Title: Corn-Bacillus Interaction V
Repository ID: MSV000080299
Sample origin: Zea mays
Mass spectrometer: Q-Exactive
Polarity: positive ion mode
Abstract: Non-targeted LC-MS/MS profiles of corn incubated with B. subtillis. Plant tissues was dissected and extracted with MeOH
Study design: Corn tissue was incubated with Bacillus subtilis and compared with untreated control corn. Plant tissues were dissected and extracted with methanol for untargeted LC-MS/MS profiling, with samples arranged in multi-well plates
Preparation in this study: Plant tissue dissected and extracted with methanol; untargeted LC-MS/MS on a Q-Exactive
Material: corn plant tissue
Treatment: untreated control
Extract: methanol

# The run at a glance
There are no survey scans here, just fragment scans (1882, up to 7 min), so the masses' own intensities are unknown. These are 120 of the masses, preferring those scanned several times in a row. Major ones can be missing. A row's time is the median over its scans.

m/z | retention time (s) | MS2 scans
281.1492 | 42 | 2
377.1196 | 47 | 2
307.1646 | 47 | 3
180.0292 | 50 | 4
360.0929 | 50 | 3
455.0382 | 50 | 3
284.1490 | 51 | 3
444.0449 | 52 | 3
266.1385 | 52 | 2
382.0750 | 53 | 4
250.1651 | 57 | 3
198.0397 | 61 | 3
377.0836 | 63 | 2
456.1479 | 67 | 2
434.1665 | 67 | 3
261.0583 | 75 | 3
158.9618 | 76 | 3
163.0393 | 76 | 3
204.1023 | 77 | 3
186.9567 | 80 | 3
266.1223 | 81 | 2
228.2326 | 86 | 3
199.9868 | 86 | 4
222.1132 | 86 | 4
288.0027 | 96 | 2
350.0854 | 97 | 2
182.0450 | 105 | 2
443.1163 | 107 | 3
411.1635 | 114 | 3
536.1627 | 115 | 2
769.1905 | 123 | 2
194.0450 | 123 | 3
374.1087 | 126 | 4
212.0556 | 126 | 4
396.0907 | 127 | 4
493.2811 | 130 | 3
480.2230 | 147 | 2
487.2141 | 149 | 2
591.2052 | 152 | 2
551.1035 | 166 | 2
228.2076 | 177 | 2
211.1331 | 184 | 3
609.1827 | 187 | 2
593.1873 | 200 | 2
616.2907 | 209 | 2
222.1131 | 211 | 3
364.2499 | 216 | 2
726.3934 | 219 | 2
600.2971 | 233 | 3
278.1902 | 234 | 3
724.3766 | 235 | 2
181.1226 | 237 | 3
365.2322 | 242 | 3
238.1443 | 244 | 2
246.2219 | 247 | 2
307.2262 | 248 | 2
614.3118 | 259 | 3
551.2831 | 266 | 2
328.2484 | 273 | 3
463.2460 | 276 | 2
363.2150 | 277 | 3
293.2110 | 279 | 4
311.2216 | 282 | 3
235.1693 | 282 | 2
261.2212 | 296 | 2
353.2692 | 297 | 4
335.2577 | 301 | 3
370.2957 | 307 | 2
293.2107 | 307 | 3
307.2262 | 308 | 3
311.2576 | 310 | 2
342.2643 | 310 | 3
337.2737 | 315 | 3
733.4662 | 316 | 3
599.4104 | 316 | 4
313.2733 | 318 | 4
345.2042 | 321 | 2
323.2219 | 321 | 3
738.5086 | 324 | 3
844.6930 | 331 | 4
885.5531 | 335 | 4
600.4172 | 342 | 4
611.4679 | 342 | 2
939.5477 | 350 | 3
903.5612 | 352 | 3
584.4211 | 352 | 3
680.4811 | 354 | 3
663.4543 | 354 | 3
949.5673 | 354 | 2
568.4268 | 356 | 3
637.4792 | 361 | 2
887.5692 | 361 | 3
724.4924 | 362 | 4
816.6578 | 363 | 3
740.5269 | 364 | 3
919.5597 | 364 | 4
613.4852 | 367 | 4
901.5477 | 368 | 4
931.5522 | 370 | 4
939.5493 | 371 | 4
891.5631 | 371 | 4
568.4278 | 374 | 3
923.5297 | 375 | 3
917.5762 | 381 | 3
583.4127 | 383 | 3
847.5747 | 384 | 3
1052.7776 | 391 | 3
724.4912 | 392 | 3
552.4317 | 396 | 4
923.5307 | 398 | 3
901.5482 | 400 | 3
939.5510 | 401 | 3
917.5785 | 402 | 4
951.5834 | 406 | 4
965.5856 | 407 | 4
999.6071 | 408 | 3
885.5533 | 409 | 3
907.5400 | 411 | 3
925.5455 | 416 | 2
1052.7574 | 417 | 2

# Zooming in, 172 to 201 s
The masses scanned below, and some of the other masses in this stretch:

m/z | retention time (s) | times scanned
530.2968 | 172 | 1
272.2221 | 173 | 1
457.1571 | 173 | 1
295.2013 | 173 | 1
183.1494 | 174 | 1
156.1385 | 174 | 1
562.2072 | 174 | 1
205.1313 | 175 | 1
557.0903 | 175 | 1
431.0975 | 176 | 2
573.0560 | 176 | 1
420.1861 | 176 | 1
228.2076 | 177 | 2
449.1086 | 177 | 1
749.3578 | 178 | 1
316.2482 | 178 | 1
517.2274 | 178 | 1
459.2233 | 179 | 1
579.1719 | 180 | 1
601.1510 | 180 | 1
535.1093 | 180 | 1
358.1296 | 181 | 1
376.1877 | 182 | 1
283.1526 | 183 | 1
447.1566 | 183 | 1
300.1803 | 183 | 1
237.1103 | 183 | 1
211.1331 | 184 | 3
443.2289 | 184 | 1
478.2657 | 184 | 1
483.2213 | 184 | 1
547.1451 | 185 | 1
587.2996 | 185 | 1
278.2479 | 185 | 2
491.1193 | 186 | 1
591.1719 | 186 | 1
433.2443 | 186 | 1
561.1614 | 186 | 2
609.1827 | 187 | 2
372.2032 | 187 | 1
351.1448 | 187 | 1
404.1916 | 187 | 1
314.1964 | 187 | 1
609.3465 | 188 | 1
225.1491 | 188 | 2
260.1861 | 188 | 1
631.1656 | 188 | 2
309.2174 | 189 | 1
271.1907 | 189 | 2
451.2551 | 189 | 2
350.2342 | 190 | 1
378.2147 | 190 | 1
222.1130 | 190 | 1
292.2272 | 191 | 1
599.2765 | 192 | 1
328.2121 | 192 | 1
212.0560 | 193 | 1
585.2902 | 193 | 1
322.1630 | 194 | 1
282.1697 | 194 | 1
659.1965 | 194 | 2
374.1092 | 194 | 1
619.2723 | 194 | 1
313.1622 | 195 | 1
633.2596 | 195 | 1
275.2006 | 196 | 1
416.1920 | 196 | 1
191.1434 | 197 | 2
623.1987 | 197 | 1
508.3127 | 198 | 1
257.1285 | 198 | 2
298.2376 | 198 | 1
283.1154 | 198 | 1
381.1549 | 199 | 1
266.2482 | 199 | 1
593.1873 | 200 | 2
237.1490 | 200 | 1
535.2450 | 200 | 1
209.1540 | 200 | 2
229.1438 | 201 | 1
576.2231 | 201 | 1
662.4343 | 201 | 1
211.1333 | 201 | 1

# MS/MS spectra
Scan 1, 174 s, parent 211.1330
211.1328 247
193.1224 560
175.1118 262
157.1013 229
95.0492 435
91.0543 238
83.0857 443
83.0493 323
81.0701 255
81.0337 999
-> The ion is C12H19O3+.
Structure candidates for C12H18O3 [M+H]+, most likely first:
  2-furan-octanoic acid, O=C(O)CCCCCCCc1ccco1 (41%)
  something else (59%)
Fragment ions:
  81.0337 C5H5O+ (C7H14O2 lost)
  81.0701 C6H9+ (C6H10O3 lost)
  83.0493 C5H7O+ (C7H12O2 lost)
  83.0857 C6H11+ (C6H8O3 lost)
  91.0543 C7H7+ (C5H12O3 lost)
  95.0492 C6H7O+ (C6H12O2 lost)
  157.1013 C12H13+ (3 H2O lost)
  175.1118 C12H15O+ (2 H2O lost)
  193.1224 C12H17O2+ (H2O lost)
  211.1328 C12H19O3+ (precursor)

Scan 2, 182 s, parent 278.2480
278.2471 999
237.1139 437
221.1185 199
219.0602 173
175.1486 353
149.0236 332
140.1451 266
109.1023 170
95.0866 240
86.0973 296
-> Best ion formula, uncertain: C18H32NO+.

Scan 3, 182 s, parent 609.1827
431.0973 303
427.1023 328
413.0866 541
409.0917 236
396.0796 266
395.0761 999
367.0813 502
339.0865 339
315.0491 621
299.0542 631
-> The ion is C28H33O15+.
Fragment ions:
  299.0542 C16H11O6+
  315.0491 C16H11O7+
  339.0865 C19H15O6+
  367.0813 C20H15O7+
  413.0866 C21H17O9+ (C7H16O6 lost)
  427.1023 C22H19O9+ (C6H14O6 lost)
  431.0973 C21H19O10+ (C7H14O5 lost)

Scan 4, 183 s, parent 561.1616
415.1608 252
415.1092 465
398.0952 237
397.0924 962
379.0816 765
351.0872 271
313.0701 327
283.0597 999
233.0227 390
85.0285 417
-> Likely cassiaoccidentalin A, CC1OC(c2c(O)cc3oc(-c4ccc(O)cc4)cc(=O)c3c2O)C(OC2OC(C)C(O)C(O)C2O)C(=O)C1O or a close isomer (C27H28O13, [M+H]+).
Fragment ions:
  85.0285 C4H5O2+
  283.0597 C16H11O5+
  313.0701 C17H13O6+
  351.0872 C20H15O6+
  379.0816 C21H15O7+ (C6H14O6 lost)
  397.0924 C21H17O8+ (C6H12O5 lost)

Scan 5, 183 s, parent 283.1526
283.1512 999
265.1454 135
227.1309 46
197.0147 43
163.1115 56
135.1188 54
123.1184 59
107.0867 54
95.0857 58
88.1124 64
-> Fragments with one fitting formula: 95.0857 C7H11+, 88.1124 C5H14N+. No confident formula. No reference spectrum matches.

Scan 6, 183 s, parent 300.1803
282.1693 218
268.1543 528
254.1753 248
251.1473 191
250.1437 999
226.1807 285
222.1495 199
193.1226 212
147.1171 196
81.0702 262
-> The ion is C15H26NO5+.
Fragment ions:
  81.0702 C6H9+
  147.1171 C11H15+ (C4H11NO5 lost)
  193.1226 C12H17O2+ (C3H9NO3 lost)
  222.1495 C13H20NO2+ (C2H6O3 lost)
  226.1807 C13H24NO2+ (C2H2O3 lost)
  250.1437 C14H20NO3+
  254.1753 C14H24NO3+ (CH2O2 lost)
  268.1543 C14H22NO4+ (CH4O lost)
  282.1693 C15H24NO4+ (H2O lost)

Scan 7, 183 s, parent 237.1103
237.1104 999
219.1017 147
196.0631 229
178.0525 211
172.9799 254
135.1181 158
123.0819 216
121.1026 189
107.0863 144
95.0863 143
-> The ion is C11H18NaO4+. Another ion of the same compound would help confirm this.

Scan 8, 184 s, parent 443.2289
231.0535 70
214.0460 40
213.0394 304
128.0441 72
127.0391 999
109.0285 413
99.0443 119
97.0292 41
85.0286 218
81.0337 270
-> The ion is C22H35O9+.
Fragment ions:
  81.0337 C5H5O+
  85.0286 C4H5O2+
  97.0292 C5H5O2+
  99.0443 C5H7O2+
  109.0285 C6H5O2+
  127.0391 C6H7O3+
  213.0394 C9H9O6+

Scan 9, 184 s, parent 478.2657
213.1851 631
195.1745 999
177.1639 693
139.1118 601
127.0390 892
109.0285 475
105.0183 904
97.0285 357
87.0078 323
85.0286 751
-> Likely formula C22H36O10 ([M+NH4]+, ion C22H40NO10+).
Fragment ions:
  85.0286 C4H5O2+
  87.0078 C3H3O3+
  97.0285 C5H5O2+
  105.0183 C3H5O4+
  109.0285 C6H5O2+
  127.0390 C6H7O3+
  139.1118 C9H15O+
  177.1639 C13H21+
  195.1745 C13H23O+
  213.1851 C13H25O2+

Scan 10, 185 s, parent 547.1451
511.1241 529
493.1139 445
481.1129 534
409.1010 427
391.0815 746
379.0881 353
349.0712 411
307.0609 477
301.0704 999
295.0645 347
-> The ion is C26H27O13+. Likely class: Flavonoids.
Fragment ions:
  301.0704 C16H13O6+
  307.0609 C18H11O5+
  349.0712 C20H13O6+ (C6H14O7 lost)
  379.0881 C14H19O12+ (C12H8O lost)
  481.1129 C25H21O10+
  493.1139 C26H21O10+ (3 H2O lost)
  511.1241 C26H23O11+ (2 H2O lost)

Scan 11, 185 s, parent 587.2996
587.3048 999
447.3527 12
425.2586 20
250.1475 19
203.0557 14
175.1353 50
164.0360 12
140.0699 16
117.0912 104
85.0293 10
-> Fragments with one fitting formula: 117.0912 C6H13O2+, 85.0293 C4H5O2+. No confident formula. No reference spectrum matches.

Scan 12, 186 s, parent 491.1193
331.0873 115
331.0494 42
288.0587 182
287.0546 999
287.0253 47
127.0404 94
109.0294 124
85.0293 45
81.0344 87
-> No confident formula. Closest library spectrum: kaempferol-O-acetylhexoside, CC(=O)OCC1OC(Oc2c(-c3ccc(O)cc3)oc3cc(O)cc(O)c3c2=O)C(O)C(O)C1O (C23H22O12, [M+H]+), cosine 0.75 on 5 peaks; too weak to name it.

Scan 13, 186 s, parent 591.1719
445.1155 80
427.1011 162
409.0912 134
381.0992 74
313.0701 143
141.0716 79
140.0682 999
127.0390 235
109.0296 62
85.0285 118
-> Best ion formula, uncertain: C28H31O14+. Some main peaks are unassigned, so the spectrum may be mixed.

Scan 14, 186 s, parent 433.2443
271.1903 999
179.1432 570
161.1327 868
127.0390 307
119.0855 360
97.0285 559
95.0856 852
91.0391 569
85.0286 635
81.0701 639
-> The ion is C21H37O9+. Another ion of the same compound would help confirm this.
Fragment ions:
  81.0701 C6H9+
  85.0286 C4H5O2+
  91.0391 C3H7O3+
  95.0856 C7H11+
  97.0285 C5H5O2+
  119.0855 C9H11+
  127.0390 C6H7O3+
  161.1327 C12H17+
  179.1432 C12H19O+
  271.1903 C15H27O4+ (C6H10O5 lost)

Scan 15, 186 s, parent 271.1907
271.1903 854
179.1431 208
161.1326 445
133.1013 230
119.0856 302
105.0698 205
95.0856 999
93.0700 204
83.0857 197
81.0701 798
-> The ion is C15H27O4+.
Fragment ions:
  81.0701 C6H9+ (C9H18O4 lost)
  83.0857 C6H11+ (C9H16O4 lost)
  93.0700 C7H9+ (C8H18O4 lost)
  95.0856 C7H11+ (C8H16O4 lost)
  105.0698 C8H9+
  119.0856 C9H11+
  133.1013 C10H13+
  161.1326 C12H17+
  179.1431 C12H19O+ (C3H8O3 lost)
  271.1903 C15H27O4+ (precursor)

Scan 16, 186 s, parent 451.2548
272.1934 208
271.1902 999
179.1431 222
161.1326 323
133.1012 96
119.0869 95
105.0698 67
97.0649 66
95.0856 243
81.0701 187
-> Likely formula C21H38O10 ([M+H]+, ion C21H39O10+).
Fragment ions:
  81.0701 C6H9+
  95.0856 C7H11+
  97.0649 C6H9O+
  105.0698 C8H9+
  133.1012 C10H13+
  161.1326 C12H17+
  179.1431 C12H19O+
  271.1902 C15H27O4+ (C6H12O6 lost)

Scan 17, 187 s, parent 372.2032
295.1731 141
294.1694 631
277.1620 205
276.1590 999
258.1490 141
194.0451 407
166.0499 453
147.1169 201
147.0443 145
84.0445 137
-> Best ion formula, uncertain: C18H30NO7+.
Fragment ions:
  84.0445 C4H6NO+
  147.0443 C9H7O2+
  147.1169 C11H15+
  166.0499 C8H8NO3+
  194.0451 C9H8NO4+
  258.1490 C16H20NO2+
  276.1590 C16H22NO3+
  294.1694 C16H24NO4+ (C2H6O3 lost)

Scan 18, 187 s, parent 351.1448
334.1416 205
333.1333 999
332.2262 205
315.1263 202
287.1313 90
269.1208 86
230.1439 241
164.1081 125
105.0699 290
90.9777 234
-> Best ion formula, uncertain: C18H23O7+. A better scan would help confirm this.
Fragment ions:
  105.0699 C8H9+
  333.1333 C18H21O6+ (H2O lost)
  334.1416 C18H22O6+•

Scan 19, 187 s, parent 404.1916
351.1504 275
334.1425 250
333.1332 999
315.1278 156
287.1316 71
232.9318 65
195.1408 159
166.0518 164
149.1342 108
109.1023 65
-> Likely formula C18H26O9 ([M+NH4]+, ion C18H30NO9+).
Structure candidates for C18H26O9 [M+NH4]+, most likely first:
  O=C(O)CCC1(CCC(=O)O)CCCC(CCC(=O)O)(CCC(=O)O)C1=O (17%)
  O=C(O)CCC1(CCC(=O)O)CCCC2(CCC(=O)O)CCC(=O)OC12O (5%)
  O=C(O)CC(CCCC1=CCC(CCCC(CC(=O)O)C(=O)O)O1)C(=O)O (5%)
  O=C(O)CCC1(CCC(=O)O)CCCC(=O)C1(CCC(=O)O)CCC(=O)O (4%)
  something else (69%)
Fragment ions:
  333.1332 C18H21O6+
  334.1425 C18H22O6+•

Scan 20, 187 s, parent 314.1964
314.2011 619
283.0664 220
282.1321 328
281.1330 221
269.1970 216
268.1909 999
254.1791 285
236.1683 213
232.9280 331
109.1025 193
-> Neutral losses: CH2O2 to 268.1909. No confident formula. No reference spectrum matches.

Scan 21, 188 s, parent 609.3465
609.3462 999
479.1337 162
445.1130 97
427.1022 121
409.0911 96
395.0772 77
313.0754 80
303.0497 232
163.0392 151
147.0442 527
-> Best ion formula, uncertain: C27H54NaO13+. Another ion of the same compound would help confirm this.

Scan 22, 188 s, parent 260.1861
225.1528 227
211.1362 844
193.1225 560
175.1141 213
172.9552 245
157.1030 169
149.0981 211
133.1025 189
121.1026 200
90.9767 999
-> Best ion formula, uncertain: C13H26NO4+. Another ion of the same compound would help confirm this. Some main peaks are unassigned, so the spectrum may be mixed.

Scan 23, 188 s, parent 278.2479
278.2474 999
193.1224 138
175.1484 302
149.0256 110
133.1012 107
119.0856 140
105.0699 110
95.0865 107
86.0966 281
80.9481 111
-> Candidate ion formulas, none certain: C18H32NO+ 0.51. If right, neutral C18H31NO, [M+H]+. If C18H32NO+: fragment formulas: 175.1484 C13H19+, 133.1012 C10H13+, 119.0856 C9H11+, 105.0699 C8H9+, 95.0865 C7H11+, 86.0966 C5H12N+. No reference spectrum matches.

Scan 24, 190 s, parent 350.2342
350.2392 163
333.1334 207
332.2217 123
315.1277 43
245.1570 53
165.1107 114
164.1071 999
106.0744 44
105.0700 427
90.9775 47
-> Candidate ion formulas, none certain: C20H32NO4+ 0.89. If C20H32NO4+: fragment formulas: 332.2217 C20H30NO3+, 164.1071 C10H14NO+, 105.0700 C8H9+. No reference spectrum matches.

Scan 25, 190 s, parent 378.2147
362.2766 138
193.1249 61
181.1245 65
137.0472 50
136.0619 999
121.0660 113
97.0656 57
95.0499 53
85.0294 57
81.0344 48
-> Fragments with one fitting formula: 136.0619 C5H6N5+, 97.0656 C6H9O+, 95.0499 C6H7O+. Often a marker: 136.0619 (protonated adenine); isomers are possible. No confident formula. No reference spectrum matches.

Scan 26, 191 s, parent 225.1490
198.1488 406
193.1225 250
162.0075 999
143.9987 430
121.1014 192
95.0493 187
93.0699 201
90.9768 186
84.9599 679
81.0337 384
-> Best ion formula, uncertain: C13H21O3+. Some main peaks are unassigned, so the spectrum may be mixed.

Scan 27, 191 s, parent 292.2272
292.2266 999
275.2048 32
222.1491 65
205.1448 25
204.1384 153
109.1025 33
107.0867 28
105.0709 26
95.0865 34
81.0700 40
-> Likely formula C18H29NO2 ([M+H]+, ion C18H30NO2+).
Fragment ions:
  81.0700 C6H9+
  95.0865 C7H11+ (C11H19NO2 lost)
  105.0709 C8H9+ (C10H21NO2 lost)
  204.1384 C13H18NO+ (C5H12O lost)
  222.1491 C13H20NO2+ (C5H10 lost)
  292.2266 C18H30NO2+ (precursor)

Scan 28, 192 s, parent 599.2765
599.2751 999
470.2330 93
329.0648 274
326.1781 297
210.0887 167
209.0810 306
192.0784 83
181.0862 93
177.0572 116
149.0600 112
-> Neutral losses: C5H7NO3 to 470.2330. No confident formula. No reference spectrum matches.

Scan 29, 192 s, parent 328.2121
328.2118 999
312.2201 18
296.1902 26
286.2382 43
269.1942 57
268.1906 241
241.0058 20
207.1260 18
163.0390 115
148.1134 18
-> Best ion formula, uncertain: C17H30NO5+.
Fragment ions:
  163.0390 C9H7O3+
  268.1906 C15H26NO3+ (C2H4O2 lost)
  328.2118 C17H30NO5+ (precursor)

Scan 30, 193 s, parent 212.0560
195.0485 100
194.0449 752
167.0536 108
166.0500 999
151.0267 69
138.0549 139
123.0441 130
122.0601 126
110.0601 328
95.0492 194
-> The ion is C9H10NO5+.
Fragment ions:
  95.0492 C6H7O+ (C3H3NO4 lost)
  110.0601 C6H8NO+ (C3H2O4 lost)
  122.0601 C7H8NO+ (C2H2O4 lost)
  123.0441 C7H7O2+ (C2H3NO3 lost)
  138.0549 C7H8NO2+ (C2H2O3 lost)
  166.0500 C8H8NO3+ (CH2O2 lost)
  194.0449 C9H8NO4+ (H2O lost)

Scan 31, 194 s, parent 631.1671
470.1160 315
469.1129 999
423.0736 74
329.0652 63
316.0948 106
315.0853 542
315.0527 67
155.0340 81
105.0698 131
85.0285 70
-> Best ion formula, uncertain: C30H31O15+.
Fragment ions:
  85.0285 C4H5O2+
  105.0698 C8H9+
  155.0340 C7H7O4+
  315.0853 C17H15O6+
  316.0948 C17H16O6+•
  329.0652 C17H13O7+
  469.1129 C24H21O10+ (C6H10O5 lost)

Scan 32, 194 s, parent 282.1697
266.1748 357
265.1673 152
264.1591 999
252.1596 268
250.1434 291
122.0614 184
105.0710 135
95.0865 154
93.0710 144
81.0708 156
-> The ion is C15H24NO4+.
Fragment ions:
  81.0708 C6H9+
  95.0865 C7H11+ (C8H13NO4 lost)
  250.1434 C14H20NO3+ (CH4O lost)
  252.1596 C14H22NO3+ (CH2O lost)
  264.1591 C15H22NO3+ (H2O lost)
  265.1673 C15H23NO3+•

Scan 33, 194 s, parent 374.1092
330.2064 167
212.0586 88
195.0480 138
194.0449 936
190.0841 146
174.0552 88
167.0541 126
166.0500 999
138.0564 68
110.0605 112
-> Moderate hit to DIMBOA + O-Hex, COc1ccc2c(c1)OC(OC1OC(CO)C(O)C(O)C1O)C(=O)N2O; C15H19NO10 as [M+H]+. The formula is firmer than the structure.
Fragment ions:
  110.0605 C6H8NO+
  166.0500 C8H8NO3+
  194.0449 C9H8NO4+ (C6H12O6 lost)

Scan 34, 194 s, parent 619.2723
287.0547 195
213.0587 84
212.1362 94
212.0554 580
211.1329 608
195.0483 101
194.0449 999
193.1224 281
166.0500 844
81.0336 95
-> Fragments with one fitting formula: 81.0336 C5H5O+. No confident formula. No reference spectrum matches.

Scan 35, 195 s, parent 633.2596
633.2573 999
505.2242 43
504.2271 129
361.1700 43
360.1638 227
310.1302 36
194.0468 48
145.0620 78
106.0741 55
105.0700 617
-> Fragments with one fitting formula: 105.0700 C8H9+. No confident formula. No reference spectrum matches.

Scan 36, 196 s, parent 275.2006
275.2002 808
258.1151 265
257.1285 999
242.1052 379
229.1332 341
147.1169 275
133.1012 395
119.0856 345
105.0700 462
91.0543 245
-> The ion is C18H27O2+. Some main peaks are unassigned, so the spectrum may be mixed.

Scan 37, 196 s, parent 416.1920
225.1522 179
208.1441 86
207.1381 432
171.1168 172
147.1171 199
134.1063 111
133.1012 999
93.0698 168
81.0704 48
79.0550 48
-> Likely formula C19H26O9 ([M+NH4]+, ion C19H30NO9+). A better scan would help confirm this.
Structure candidates for C19H26O9 [M+NH4]+, most likely first:
  CC(C)c1ccc(COC2OC(COC(=O)CC(=O)O)C(O)C(O)C2O)cc1 (in silico) (14%)
  something else (86%)
Fragment ions:
  79.0550 C6H7+
  81.0704 C6H9+
  93.0698 C7H9+
  133.1012 C10H13+
  147.1171 C11H15+
  171.1168 C13H15+
  207.1381 C13H19O2+
  225.1522 C16H19N+•

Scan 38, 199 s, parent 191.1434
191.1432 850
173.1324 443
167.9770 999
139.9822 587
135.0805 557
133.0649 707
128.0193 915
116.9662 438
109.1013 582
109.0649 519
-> Likely formula C13H18O ([M+H]+, ion C13H19O+).

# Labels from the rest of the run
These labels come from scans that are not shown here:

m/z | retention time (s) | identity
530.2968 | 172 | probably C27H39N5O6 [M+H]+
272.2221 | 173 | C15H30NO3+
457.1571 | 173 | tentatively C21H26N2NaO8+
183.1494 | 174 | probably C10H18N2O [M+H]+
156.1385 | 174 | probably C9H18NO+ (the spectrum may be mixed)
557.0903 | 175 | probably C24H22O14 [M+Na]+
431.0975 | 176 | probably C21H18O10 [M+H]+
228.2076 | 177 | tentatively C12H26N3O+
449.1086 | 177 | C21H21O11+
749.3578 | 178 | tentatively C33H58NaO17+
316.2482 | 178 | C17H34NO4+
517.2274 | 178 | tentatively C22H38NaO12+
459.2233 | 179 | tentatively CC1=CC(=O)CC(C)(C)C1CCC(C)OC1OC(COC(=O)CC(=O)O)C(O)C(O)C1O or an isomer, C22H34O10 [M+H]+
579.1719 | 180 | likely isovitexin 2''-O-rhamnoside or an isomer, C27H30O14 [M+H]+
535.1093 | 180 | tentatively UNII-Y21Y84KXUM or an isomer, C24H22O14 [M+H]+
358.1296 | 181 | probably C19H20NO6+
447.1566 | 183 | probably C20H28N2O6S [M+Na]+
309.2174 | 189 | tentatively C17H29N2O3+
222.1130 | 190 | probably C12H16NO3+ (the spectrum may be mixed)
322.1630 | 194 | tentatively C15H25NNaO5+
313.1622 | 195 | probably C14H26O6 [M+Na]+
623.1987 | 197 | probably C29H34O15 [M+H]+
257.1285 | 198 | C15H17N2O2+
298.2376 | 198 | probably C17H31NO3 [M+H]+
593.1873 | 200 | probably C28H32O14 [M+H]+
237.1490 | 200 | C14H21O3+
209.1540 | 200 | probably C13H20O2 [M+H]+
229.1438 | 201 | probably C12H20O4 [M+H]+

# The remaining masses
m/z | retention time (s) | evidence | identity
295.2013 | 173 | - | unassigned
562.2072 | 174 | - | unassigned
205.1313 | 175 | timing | probably [M+Na]+ of the molecule that gives 183.1494 (C10H18N2O)
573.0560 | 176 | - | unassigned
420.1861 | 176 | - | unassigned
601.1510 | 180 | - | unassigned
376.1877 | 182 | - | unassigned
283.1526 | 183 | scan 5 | unassigned
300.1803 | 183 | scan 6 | C15H26NO5+
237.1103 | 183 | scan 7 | probably C11H18NaO4+
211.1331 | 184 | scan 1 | C12H19O3+
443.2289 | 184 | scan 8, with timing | probably [M+H-H2O]+ of the molecule that gives 478.2657 (C22H36O10)
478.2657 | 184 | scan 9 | probably C22H36O10 [M+NH4]+
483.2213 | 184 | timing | probably [M+Na]+ of the molecule that gives 478.2657 (C22H36O10)
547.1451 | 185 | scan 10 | C26H27O13+
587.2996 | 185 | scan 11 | unassigned
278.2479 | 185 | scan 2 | tentatively C18H32NO+
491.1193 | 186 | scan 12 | unassigned
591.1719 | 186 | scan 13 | tentatively C28H31O14+ (the spectrum may be mixed)
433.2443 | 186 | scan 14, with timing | probably [M+H-H2O]+ of the molecule that gives 451.2551 (C21H38O10)
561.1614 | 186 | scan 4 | likely cassiaoccidentalin A or an isomer, C27H28O13 [M+H]+
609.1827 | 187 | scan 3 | C28H33O15+
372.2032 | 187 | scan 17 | tentatively C18H30NO7+
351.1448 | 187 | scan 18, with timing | probably [M+H-2H2O]+ of the molecule that gives 404.1916 (C18H26O9)
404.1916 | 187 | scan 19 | probably C18H26O9 [M+NH4]+
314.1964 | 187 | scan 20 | unassigned
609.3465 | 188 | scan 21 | tentatively C27H54NaO13+
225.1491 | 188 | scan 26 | tentatively C13H21O3+ (the spectrum may be mixed)
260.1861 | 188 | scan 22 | tentatively C13H26NO4+ (the spectrum may be mixed)
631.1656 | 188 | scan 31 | tentatively C30H31O15+
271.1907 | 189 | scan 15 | C15H27O4+
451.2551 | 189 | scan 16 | probably C21H38O10 [M+H]+
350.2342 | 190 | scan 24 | unassigned
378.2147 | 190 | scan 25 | unassigned
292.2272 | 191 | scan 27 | probably C18H29NO2 [M+H]+
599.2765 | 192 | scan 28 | unassigned
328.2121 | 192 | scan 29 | tentatively C17H30NO5+
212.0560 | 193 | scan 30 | C9H10NO5+
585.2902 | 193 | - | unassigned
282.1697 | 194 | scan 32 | C15H24NO4+
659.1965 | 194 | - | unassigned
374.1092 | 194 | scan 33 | tentatively DIMBOA + O-Hex or an isomer, C15H19NO10 [M+H]+
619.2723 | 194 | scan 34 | unassigned
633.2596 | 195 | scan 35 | unassigned
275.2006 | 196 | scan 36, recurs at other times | probably C18H27O2+ (the spectrum may be mixed) (perhaps background, or a peak's tail)
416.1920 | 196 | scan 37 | probably C19H26O9 [M+NH4]+
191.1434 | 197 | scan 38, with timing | probably [M+H-H2O]+ of the molecule that gives 209.1540 (C13H20O2)
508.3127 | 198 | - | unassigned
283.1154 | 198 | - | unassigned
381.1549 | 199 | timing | probably [M+H-H2O]+ of the molecule that gives 416.1920 (C19H26O9)
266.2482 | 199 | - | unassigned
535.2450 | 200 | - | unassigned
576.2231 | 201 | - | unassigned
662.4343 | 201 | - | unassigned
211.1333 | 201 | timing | probably [M+H-H2O]+ of the molecule that gives 229.1438 (C12H20O4)

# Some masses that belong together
- At 174 s, 2 masses probably come from one molecule, C10H18N2O: 183.1494 [M+H]+ and 205.1313 [M+Na]+.
- At 184 s, 3 masses probably come from one molecule, C22H36O10: 478.2657 [M+NH4]+, 483.2213 [M+Na]+ and 443.2289 [M+H-H2O]+.
- At 187 s, 2 masses probably come from one molecule, C18H26O9: 404.1916 [M+NH4]+ and 351.1448 [M+H-2H2O]+.
- At 189 s, 2 masses probably come from one molecule, C21H38O10: 451.2551 [M+H]+ and 433.2443 [M+H-H2O]+.
- At 196 s, 2 masses probably come from one molecule, C19H26O9: 416.1920 [M+NH4]+ and 381.1549 [M+H-H2O]+.
- At 200 s, 2 masses probably come from one molecule, C13H20O2: 209.1540 [M+H]+ and 191.1434 [M+H-H2O]+.
- At 201 s, 2 masses probably come from one molecule, C12H20O4: 229.1438 [M+H]+ and 211.1333 [M+H-H2O]+.